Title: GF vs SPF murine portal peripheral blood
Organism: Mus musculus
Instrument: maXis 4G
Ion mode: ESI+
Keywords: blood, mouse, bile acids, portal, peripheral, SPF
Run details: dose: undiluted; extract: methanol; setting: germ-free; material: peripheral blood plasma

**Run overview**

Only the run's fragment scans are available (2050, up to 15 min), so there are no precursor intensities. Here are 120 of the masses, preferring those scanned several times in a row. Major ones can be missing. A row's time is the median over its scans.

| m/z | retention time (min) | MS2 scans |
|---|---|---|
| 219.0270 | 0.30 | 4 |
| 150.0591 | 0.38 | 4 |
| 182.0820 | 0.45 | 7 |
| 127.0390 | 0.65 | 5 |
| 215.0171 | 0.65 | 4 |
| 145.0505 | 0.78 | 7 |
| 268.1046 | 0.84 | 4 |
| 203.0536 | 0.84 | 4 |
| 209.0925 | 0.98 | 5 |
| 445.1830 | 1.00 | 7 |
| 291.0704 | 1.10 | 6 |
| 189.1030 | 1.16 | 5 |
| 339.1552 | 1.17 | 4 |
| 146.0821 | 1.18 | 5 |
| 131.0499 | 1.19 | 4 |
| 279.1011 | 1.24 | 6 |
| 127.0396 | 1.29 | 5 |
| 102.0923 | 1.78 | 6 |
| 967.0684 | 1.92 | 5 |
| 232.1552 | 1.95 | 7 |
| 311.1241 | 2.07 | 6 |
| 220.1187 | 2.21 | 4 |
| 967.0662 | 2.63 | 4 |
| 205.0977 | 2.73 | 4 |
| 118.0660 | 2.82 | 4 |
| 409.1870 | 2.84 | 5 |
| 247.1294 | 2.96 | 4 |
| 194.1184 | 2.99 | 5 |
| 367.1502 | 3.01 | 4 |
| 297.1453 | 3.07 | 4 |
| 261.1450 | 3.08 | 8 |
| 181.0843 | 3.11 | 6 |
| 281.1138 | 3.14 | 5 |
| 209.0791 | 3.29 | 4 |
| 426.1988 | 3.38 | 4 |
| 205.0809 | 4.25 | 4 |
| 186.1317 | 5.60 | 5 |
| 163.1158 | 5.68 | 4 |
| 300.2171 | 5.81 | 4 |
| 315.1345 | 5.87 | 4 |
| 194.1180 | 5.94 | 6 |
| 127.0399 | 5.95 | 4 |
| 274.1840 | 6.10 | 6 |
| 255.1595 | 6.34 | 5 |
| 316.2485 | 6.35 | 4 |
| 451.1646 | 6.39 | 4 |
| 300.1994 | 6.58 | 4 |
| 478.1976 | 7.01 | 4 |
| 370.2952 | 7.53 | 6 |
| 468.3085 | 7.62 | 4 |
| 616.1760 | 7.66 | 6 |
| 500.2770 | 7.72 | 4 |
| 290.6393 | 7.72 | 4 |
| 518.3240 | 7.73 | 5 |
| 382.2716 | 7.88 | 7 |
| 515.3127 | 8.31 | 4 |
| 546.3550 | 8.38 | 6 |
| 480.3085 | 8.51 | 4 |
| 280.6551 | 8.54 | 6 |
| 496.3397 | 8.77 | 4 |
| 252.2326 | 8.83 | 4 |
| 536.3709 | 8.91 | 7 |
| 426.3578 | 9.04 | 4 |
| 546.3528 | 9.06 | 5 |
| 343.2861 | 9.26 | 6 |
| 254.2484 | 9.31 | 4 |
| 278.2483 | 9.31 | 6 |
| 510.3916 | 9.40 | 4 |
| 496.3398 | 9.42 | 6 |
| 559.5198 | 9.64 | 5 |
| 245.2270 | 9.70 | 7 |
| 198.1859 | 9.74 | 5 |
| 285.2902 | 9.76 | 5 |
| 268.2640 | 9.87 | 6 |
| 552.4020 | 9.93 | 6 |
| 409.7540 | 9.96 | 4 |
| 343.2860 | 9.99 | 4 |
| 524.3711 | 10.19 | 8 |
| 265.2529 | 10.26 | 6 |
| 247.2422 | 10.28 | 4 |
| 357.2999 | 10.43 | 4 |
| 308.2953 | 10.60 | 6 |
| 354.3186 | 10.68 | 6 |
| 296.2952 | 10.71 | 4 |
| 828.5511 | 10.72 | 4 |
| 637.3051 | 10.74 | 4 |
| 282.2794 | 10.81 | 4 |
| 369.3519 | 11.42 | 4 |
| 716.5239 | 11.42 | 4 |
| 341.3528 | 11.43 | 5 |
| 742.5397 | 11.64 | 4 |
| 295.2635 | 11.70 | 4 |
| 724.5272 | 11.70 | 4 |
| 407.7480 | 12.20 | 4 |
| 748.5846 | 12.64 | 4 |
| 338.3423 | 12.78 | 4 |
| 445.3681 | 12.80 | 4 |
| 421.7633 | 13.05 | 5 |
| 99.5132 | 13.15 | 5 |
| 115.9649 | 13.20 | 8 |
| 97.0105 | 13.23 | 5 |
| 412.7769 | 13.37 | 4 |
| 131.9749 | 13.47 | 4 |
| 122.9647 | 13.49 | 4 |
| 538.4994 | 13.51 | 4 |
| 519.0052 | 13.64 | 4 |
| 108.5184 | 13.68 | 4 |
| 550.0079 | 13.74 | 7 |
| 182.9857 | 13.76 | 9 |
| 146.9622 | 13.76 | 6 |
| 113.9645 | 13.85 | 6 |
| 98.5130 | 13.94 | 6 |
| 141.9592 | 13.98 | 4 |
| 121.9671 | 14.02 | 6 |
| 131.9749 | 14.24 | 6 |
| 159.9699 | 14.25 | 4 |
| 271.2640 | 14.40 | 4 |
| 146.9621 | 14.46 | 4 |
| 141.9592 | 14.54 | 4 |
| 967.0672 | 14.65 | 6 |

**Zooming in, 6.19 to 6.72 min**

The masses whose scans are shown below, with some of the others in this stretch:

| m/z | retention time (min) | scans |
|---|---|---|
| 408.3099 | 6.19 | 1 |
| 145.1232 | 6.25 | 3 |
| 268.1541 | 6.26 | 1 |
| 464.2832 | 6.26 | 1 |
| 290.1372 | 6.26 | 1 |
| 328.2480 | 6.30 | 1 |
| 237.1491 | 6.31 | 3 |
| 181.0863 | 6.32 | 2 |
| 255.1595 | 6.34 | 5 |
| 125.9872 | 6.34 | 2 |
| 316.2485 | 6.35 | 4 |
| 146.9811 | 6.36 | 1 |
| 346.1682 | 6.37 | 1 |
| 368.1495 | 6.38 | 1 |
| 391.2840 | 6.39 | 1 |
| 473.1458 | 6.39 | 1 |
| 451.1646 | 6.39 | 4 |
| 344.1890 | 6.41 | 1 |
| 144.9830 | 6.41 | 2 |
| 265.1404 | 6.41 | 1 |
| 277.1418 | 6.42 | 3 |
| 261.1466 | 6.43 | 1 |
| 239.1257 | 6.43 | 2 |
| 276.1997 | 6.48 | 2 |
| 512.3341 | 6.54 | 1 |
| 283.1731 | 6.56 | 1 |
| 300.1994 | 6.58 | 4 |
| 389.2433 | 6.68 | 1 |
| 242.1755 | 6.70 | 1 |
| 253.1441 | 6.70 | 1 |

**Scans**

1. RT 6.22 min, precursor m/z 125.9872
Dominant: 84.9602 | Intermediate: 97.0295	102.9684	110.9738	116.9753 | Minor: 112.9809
Likely inorganic or metal-containing ion. Confidence 0.80.

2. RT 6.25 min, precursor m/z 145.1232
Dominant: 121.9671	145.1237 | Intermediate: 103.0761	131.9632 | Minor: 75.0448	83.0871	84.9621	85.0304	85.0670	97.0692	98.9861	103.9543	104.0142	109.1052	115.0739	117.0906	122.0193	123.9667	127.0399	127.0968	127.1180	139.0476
Neutral losses: C3H6 to 103.0761. Low-mass fragments fit 103.0761 C5H11O2+, 75.0448 C3H7O2+.

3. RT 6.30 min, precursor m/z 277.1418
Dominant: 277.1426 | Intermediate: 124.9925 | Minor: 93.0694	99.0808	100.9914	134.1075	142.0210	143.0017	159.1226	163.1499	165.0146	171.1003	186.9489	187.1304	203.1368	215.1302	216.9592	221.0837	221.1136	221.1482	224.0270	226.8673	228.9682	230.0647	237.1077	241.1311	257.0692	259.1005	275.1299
Ion formula probably C14H22NaO4+. This ion alone may not settle the call.

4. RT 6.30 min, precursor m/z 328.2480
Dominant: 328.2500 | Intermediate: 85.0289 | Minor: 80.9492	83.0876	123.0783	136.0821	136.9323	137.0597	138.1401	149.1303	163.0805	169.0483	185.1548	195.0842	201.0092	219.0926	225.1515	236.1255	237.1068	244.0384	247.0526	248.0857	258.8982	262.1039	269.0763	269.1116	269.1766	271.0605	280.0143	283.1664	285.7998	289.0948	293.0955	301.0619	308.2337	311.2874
Neutral losses: C3H9N to 269.1766. Ion formula probably C18H34NO4+.

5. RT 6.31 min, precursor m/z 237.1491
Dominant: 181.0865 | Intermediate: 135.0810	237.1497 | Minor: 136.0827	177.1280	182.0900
The ion is C14H21O3+. Confidence 1.00.

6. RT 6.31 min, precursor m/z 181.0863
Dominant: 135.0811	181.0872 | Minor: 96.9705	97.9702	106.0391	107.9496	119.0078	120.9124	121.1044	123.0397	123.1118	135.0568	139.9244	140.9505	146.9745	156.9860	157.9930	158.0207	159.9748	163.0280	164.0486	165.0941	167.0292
C10H13O3+; most likely C10H12O3 as [M+H]+. No structure assigned. Confidence 0.92.

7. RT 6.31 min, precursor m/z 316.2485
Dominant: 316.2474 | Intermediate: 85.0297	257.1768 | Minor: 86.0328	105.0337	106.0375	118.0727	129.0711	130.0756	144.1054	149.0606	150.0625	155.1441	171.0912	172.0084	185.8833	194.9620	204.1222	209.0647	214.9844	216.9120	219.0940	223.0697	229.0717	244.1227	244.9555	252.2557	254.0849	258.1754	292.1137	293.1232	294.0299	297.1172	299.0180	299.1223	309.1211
Neutral losses: C3H9N to 257.1768.

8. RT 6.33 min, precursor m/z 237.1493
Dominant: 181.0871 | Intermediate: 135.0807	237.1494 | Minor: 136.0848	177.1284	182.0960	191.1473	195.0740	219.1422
The ion is C14H21O3+. Confidence 1.00.

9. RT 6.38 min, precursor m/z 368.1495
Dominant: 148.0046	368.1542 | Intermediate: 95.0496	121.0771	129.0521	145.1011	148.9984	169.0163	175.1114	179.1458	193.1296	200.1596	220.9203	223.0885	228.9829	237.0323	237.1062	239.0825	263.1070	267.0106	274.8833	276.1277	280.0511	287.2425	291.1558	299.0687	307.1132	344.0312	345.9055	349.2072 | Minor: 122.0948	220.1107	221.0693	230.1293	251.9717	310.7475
Low-mass fragments fit 121.0771 C7H9N2+, 95.0496 C6H7O+.

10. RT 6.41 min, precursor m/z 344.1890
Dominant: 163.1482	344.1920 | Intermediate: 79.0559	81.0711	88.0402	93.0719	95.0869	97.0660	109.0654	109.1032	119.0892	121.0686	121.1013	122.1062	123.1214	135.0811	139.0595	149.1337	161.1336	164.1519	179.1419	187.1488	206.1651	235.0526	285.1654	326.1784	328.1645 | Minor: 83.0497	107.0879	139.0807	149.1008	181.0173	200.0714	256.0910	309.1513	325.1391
Ion formula probably C17H30NO4S+. Confidence 0.79.

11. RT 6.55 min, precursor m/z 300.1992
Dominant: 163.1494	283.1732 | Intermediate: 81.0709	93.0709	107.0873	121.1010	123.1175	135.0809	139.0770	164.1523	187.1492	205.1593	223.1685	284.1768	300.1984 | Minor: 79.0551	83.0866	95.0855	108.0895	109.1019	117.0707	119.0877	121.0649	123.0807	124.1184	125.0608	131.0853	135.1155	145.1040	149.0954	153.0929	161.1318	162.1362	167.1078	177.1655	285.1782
Ion formula probably C16H30NO2S+. Confidence 0.78.

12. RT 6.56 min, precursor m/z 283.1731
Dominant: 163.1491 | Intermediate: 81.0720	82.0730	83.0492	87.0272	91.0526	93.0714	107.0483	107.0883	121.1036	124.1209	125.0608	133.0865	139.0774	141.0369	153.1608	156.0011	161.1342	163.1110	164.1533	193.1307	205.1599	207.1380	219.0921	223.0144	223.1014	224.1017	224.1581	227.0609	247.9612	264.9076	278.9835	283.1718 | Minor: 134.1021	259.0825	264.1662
Ion formula probably C16H27O2S+. This ion alone may not settle the call.

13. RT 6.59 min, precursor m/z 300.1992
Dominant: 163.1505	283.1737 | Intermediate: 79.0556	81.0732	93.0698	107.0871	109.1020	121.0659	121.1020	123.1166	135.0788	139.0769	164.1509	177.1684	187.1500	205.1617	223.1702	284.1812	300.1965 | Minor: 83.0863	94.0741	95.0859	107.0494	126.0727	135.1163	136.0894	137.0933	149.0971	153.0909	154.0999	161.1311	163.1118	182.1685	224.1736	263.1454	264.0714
The ion is C16H30NO2S+. Confidence 0.92.

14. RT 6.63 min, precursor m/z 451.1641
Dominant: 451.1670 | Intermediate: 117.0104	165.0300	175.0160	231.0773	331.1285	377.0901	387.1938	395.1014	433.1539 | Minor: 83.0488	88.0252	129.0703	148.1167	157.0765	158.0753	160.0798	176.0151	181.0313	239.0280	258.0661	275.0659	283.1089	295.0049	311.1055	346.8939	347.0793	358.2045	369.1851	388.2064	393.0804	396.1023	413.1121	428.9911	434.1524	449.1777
Low-mass fragments fit 157.0765 C10H9N2+, 129.0703 C10H9+.

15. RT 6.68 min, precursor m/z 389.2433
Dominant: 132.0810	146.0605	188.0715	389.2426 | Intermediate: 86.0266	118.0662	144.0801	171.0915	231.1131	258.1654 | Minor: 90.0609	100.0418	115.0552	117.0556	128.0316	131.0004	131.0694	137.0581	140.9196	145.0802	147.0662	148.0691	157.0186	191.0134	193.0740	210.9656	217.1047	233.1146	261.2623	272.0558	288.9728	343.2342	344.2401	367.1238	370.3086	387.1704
Low-mass fragments fit 132.0810 C9H10N+, 118.0662 C8H8N+, 117.0556 C5H9O3+. Candidate ion formulas, none certain: C22H33N2O4+, score 0.93. The first would be C22H32N2O4 as [M+H]+.

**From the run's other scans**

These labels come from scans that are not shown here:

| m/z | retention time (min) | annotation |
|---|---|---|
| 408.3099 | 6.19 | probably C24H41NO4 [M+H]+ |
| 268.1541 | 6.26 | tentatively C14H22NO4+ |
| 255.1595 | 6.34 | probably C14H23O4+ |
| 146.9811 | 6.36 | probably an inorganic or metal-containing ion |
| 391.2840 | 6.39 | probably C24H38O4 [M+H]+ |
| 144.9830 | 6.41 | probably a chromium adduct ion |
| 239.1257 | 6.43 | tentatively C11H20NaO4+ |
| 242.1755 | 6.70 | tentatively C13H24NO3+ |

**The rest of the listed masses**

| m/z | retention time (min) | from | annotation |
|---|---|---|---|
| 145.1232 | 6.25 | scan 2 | unknown |
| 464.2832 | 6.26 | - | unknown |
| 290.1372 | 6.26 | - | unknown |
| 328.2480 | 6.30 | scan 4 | tentatively C18H34NO4+ |
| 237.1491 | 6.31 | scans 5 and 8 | C14H21O3+ |
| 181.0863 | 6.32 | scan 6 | probably C10H12O3 [M+H]+ |
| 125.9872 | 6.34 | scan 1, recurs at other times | probably an inorganic or metal-containing ion (perhaps background, or a peak's tail) |
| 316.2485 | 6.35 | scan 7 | unknown |
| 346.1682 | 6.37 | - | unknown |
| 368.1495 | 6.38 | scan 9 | unknown |
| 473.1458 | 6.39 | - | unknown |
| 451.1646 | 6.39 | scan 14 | unknown |
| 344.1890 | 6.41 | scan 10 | tentatively C17H30NO4S+ |
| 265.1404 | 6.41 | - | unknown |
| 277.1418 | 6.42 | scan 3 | tentatively C14H22NaO4+ |
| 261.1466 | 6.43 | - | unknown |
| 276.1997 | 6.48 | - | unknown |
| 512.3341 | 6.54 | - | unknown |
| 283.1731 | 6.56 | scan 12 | tentatively C16H27O2S+ |
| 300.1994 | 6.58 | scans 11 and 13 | tentatively C16H30NO2S+ |
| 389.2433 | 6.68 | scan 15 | unknown |
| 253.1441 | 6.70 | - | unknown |